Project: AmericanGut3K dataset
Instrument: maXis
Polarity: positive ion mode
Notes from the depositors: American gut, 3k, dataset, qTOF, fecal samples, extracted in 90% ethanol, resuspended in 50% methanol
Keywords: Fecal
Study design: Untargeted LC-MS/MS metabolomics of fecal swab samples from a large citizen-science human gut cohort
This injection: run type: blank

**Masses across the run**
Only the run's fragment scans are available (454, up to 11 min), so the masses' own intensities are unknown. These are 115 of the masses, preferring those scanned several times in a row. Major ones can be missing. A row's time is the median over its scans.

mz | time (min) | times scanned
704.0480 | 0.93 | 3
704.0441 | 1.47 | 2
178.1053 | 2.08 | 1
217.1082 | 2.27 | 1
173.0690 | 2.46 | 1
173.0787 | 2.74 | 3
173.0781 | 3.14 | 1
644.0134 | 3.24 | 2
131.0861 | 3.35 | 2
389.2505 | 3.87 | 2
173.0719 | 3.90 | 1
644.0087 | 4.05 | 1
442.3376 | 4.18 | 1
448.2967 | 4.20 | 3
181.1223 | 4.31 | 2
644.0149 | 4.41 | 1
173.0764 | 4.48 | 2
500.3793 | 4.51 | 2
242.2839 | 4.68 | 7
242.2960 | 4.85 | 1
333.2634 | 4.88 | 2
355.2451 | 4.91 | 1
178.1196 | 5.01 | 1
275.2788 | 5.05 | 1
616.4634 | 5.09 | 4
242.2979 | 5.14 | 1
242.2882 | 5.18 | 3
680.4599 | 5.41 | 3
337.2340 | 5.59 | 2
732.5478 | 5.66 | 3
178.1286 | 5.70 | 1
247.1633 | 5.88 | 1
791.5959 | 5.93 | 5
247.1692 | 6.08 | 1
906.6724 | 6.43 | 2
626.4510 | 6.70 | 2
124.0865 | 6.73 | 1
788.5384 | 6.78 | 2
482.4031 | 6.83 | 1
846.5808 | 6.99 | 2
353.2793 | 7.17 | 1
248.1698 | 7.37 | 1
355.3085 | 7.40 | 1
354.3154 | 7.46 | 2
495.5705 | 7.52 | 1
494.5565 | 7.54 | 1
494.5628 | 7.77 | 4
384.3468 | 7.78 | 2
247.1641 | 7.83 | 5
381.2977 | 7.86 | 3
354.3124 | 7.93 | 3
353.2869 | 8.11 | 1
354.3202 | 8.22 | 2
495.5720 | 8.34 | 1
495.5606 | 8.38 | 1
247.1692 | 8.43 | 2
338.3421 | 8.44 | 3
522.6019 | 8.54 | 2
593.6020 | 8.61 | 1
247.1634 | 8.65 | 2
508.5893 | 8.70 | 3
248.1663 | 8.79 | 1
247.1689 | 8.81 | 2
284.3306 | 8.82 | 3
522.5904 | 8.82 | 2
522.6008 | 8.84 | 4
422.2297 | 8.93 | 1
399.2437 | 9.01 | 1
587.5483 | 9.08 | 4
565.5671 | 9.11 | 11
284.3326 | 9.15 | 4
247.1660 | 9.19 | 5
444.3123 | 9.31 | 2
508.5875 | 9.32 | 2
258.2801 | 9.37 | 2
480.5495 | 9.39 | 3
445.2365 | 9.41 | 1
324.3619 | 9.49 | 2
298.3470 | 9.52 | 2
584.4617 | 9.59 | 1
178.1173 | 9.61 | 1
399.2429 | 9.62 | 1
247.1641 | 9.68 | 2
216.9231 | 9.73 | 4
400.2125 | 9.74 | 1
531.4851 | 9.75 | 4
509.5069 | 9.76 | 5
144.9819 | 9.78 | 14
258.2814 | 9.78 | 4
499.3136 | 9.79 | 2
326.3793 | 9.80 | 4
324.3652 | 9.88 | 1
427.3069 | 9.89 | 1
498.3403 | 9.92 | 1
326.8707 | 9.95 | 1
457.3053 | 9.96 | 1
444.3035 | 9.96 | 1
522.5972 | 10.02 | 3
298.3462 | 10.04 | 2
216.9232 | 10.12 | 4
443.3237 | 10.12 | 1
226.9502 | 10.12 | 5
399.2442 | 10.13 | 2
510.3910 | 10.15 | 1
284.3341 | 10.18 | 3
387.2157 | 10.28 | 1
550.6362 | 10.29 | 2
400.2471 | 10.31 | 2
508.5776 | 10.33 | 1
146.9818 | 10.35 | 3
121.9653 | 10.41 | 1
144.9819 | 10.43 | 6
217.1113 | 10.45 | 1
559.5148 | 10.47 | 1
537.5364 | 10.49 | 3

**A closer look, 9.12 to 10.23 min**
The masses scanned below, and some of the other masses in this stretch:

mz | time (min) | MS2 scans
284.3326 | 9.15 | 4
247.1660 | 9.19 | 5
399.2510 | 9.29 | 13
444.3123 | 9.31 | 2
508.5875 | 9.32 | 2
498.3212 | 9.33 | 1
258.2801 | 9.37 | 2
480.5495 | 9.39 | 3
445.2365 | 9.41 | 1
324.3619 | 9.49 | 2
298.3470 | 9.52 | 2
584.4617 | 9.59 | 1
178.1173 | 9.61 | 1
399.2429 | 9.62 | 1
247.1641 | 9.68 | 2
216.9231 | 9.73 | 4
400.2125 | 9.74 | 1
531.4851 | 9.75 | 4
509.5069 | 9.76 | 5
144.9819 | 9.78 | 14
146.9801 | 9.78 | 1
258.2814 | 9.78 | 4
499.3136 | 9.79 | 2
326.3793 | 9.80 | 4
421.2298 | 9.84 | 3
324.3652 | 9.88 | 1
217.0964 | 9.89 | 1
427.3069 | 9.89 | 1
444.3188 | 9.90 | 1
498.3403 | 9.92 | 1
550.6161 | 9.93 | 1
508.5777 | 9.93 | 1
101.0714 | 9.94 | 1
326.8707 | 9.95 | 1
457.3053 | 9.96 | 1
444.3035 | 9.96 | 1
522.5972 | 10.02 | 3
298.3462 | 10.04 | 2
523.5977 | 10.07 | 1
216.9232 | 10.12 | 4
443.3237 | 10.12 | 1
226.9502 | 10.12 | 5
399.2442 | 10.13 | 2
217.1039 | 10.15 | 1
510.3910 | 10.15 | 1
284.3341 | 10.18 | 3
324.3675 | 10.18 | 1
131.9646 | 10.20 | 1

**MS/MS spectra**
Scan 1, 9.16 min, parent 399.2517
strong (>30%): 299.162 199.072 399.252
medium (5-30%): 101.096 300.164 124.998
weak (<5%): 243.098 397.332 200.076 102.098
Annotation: [M+H]+ of C18H39O7P. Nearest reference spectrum Tri(butoxyethyl)phosphate, CCCCOCCOP(=O)(OCCOCCCC)OCCOCCCC; the fit is partial, so an isomer is as likely. Ambiguous: CCCCOC(C)OP(=O)(OC(C)OCCCC)OC(C)OCCCC fits too. (Organic phosphoric acids and derivatives).
Peaks:
- 101.096 = C6H13O+
- 199.072 = C6H16O5P+
- 243.098 = C8H20O6P+
- 299.162 = C12H28O6P+
- 399.252 = C18H40O7P+ precursor

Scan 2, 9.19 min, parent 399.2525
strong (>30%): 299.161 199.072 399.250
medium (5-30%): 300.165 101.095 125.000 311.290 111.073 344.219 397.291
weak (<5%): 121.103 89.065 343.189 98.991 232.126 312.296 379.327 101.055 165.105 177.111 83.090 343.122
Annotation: [M+H]+ of C18H39O7P, probably Tri(butoxyethyl)phosphate, CCCCOCCOP(=O)(OCCOCCCC)OCCOCCCC. (p = 0.89). Likely class: Organic phosphoric acids and derivatives. This scan alone may not settle the call.
Peaks:
- 125.000 = C2H6O4P+
- 199.072 = C6H16O5P+
- 299.161 = C12H28O6P+ from *OP(=O)(OCCOCCCC)OCCOCCCC
- 343.189 = C14H32O7P+ from *OCCOP(=O)(OCCOCCCC)OCCOCCCC
- 399.250 = C18H40O7P+ precursor
Chance of each structure for C18H39O7P [M+H]+:
- 0.89 Tri(butoxyethyl)phosphate, CCCCOCCOP(=O)(OCCOCCCC)OCCOCCCC
- 0.11 not listed

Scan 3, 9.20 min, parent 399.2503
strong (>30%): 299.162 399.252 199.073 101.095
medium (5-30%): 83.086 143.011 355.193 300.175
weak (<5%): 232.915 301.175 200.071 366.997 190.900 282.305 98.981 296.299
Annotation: [M+H]+ of C18H39O7P: Tri(butoxyethyl)phosphate, CCCCOCCOP(=O)(OCCOCCCC)OCCOCCCC. (p = 0.91). Likely class: Organic phosphoric acids and derivatives.
Peaks:
- 83.086 = C6H11+
- 101.095 = C6H13O+ from *CCOCCCC
- 199.073 = C6H16O5P+
- 299.162 = C12H28O6P+ from *OP(=O)(OCCOCCCC)OCCOCCCC
- 301.175 = C12H30O6P+ loss of C6H10O
- 399.252 = C18H40O7P+ precursor
Chance of each structure for C18H39O7P [M+H]+:
- 0.91 Tri(butoxyethyl)phosphate, CCCCOCCOP(=O)(OCCOCCCC)OCCOCCCC
- 0.09 not listed

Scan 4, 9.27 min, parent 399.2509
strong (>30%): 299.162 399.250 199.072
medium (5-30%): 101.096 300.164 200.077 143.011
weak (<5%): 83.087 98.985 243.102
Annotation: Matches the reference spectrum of Tri(butoxyethyl)phosphate. Formula C18H39O7P, ion [M+H]+, structure CCCCOCCOP(=O)(OCCOCCCC)OCCOCCCC.
Peaks:
- 98.985 = H4O4P+
- 101.096 = C6H13O+ from *CCOCCCC
- 143.011 = C2H8O5P+
- 199.072 = C6H16O5P+
- 299.162 = C12H28O6P+ from *OP(=O)(OCCOCCCC)OCCOCCCC
- 399.250 = C18H40O7P+ precursor

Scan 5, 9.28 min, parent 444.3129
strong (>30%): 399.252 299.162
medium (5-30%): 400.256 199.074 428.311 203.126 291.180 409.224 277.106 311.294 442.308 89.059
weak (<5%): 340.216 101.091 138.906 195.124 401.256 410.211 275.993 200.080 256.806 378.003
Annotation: Candidate ion formulas, none certain: C27H42NO4+ 0.14. Fragments with one fitting formula: 89.059 C4H9O2+.

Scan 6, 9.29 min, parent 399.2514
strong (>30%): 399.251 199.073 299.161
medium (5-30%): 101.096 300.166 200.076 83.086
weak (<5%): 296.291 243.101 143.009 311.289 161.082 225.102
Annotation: [M+H]+ of C18H39O7P, probably Tri(butoxyethyl)phosphate, CCCCOCCOP(=O)(OCCOCCCC)OCCOCCCC. (p = 0.89). Likely class: Organic phosphoric acids and derivatives.
Peaks:
- 83.086 = C6H11+
- 101.096 = C6H13O+ from *CCOCCCC
- 143.009 = C2H8O5P+
- 199.073 = C6H16O5P+
- 299.161 = C12H28O6P+ from *OP(=O)(OCCOCCCC)OCCOCCCC
- 399.251 = C18H40O7P+ precursor
Chance of each structure for C18H39O7P [M+H]+:
- 0.89 Tri(butoxyethyl)phosphate, CCCCOCCOP(=O)(OCCOCCCC)OCCOCCCC
- 0.03 tris[2-(2-methylpropoxy)ethyl] phosphate, CC(C)COCCOP(=O)(OCCOCC(C)C)OCCOCC(C)C
- 0.08 not listed

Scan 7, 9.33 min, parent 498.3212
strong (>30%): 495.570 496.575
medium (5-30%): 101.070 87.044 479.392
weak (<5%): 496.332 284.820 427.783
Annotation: Fragments with one fitting formula: 101.070 C4H9N2O+, 87.044 C4H7O2+.

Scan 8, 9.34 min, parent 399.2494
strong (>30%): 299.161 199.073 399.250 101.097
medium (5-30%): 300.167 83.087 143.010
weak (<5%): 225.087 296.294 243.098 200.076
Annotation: Neutral formula C18H39O7P ([M+H]+); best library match Tri(butoxyethyl)phosphate, SMILES CCCCOCCOP(=O)(OCCOCCCC)OCCOCCCC.
Peaks:
- 101.097 = C6H13O+ from *CCOCCCC
- 143.010 = C2H8O5P+
- 199.073 = C6H16O5P+
- 225.087 = C8H18O5P+
- 243.098 = C8H20O6P+
- 299.161 = C12H28O6P+ from *OP(=O)(OCCOCCCC)OCCOCCCC
- 399.250 = C18H40O7P+ precursor

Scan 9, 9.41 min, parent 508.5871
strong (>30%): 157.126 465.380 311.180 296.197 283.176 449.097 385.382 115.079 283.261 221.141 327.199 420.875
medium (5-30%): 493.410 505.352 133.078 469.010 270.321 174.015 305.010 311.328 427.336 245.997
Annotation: Unknown.

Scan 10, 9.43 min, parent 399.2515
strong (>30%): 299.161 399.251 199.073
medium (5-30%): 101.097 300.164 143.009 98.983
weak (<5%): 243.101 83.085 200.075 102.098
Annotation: [M+H]+, C18H39O7P, P(=O)(OCCOCCCC)(OCCOCCCC)OCCOCCCC, Tri(butoxyethyl)phosphate [level 2].
Peaks:
- 83.085 = C6H11+
- 98.983 = H4O4P+
- 101.097 = C6H13O+ from *CCOCCCC
- 143.009 = C2H8O5P+
- 199.073 = C6H16O5P+
- 299.161 = C12H28O6P+ from *OP(=O)(OCCOCCCC)OCCOCCCC
- 399.251 = C18H40O7P+ precursor

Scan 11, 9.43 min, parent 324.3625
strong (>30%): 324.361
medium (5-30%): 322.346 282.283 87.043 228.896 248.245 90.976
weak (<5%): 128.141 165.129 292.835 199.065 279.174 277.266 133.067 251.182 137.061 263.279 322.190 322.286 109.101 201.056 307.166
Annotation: Ion formula probably C22H46N+.

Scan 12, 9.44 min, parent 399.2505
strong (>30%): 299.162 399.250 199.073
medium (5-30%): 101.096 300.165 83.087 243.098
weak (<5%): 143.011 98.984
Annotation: Putatively Tri(butoxyethyl)phosphate (C18H39O7P, [M+H]+): CCCCOCCOP(=O)(OCCOCCCC)OCCOCCCC. Compound class: Organic acids and derivatives / Organic phosphoric acids and derivatives.
Peaks:
- 98.984 = H4O4P+
- 101.096 = C6H13O+ from *CCOCCCC
- 143.011 = C2H8O5P+
- 199.073 = C6H16O5P+
- 243.098 = C8H20O6P+
- 299.162 = C12H28O6P+ from *OP(=O)(OCCOCCCC)OCCOCCCC
- 399.250 = C18H40O7P+ precursor

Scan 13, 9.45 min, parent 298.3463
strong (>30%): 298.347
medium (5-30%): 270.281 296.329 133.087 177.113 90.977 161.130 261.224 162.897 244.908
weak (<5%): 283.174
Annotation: Ion formula probably C20H44N+.

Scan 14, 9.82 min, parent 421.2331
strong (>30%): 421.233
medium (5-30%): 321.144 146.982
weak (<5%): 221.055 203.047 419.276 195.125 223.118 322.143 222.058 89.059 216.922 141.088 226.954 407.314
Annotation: C18H39NaO7P+; most likely C18H39O7P as [M+Na]+. No structure assigned. (p = 0.97). Likely class: Organic phosphoric acids and derivatives.
Peaks:
- 89.059 = C4H9O2+
- 141.088 = C6H14NaO2+
- 146.982 = C2H5NaO4P+
- 221.055 = C6H15NaO5P+
- 321.144 = C12H27NaO6P+
- 421.233 = C18H39NaO7P+ precursor
Chance of each structure for C18H39O7P [M+Na]+:
- 0.13 Tri(butoxyethyl)phosphate, CCCCOCCOP(=O)(OCCOCCCC)OCCOCCCC
- 0.87 not listed

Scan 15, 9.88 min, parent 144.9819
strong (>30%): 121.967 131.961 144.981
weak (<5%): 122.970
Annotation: Reads as inorganic or metal-containing ion. (p = 0.80)

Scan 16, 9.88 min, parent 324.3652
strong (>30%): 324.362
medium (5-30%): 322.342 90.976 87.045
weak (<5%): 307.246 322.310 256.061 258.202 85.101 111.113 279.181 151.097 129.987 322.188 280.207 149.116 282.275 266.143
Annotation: Fragments with one fitting formula: 87.045 C4H7O2+, 85.101 C6H13+.

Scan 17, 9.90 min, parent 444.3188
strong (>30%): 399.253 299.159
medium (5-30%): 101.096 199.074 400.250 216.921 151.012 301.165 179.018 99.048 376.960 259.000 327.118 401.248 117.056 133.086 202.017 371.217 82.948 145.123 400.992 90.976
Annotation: Fragments with one fitting formula: 145.123 C8H17O2+, 101.096 C6H13O+.

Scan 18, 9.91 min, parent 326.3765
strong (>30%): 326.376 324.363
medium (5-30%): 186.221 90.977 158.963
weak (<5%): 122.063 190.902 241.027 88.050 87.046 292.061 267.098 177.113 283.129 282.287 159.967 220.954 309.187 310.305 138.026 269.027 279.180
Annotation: Ion formula probably C22H48N+. This scan alone may not settle the call.

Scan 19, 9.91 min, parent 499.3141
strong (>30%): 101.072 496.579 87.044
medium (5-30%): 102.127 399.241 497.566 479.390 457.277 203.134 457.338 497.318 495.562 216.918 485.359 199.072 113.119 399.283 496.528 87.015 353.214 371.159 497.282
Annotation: Fragments with one fitting formula: 102.127 C6H16N+, 87.044 C4H7O2+.

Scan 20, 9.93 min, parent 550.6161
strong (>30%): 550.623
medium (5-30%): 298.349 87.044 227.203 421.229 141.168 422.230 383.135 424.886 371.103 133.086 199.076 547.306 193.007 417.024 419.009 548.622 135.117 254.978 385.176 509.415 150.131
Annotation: Fragments with one fitting formula: 135.117 C10H15+, 133.086 C6H13O3+, 87.044 C4H7O2+.

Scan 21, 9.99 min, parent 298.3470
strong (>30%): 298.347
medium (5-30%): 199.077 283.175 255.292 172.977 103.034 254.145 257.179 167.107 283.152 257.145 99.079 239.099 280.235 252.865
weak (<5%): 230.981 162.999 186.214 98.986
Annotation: Ion formula probably C20H44N+.

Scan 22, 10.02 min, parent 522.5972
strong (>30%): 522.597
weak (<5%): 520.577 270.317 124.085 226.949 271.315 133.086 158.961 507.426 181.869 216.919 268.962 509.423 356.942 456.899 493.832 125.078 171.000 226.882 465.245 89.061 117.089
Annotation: Composition C36H76N+; not identified further.

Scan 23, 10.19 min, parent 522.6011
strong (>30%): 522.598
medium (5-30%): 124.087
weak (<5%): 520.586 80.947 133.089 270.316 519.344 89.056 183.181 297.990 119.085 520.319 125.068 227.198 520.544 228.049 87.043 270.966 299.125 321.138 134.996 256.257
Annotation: Fragments with one fitting formula: 119.085 C9H11+, 87.043 C4H7O2+.

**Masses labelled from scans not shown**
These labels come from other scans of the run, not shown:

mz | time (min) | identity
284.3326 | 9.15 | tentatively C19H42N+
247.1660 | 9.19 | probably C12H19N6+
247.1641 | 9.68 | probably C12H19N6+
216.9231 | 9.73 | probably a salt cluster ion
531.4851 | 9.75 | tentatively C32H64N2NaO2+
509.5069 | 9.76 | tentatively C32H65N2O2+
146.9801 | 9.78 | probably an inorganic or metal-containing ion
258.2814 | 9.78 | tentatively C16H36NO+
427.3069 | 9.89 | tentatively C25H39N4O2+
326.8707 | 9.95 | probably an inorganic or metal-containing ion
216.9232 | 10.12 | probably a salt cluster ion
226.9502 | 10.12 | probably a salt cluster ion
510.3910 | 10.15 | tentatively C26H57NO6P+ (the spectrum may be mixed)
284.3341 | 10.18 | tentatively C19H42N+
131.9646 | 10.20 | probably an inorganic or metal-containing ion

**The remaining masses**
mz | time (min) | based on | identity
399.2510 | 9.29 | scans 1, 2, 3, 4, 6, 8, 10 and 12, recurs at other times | likely Tri(butoxyethyl)phosphate, C18H39O7P [M+H]+, usually a lab contaminant (perhaps background, or a peak's tail)
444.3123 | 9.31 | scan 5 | unlabelled
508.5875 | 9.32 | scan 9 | unlabelled
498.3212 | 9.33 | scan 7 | unlabelled
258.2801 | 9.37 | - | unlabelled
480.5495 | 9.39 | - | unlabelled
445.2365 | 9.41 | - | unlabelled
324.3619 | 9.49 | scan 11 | tentatively C22H46N+
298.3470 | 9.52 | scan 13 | tentatively C20H44N+
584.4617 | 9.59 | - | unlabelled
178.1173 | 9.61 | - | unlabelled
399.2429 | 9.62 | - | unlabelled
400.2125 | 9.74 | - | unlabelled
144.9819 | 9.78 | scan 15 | probably an inorganic or metal-containing ion
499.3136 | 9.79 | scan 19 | unlabelled
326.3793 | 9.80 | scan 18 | tentatively C22H48N+
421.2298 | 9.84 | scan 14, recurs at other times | probably C18H39O7P [M+Na]+ (perhaps background, or a peak's tail)
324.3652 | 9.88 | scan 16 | unlabelled
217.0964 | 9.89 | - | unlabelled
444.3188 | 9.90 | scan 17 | unlabelled
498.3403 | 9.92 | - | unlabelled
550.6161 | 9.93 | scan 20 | unlabelled
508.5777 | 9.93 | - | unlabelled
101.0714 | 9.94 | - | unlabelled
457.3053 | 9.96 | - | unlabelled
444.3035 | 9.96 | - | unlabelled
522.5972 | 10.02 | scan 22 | probably C36H76N+
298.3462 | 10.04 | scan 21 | tentatively C20H44N+
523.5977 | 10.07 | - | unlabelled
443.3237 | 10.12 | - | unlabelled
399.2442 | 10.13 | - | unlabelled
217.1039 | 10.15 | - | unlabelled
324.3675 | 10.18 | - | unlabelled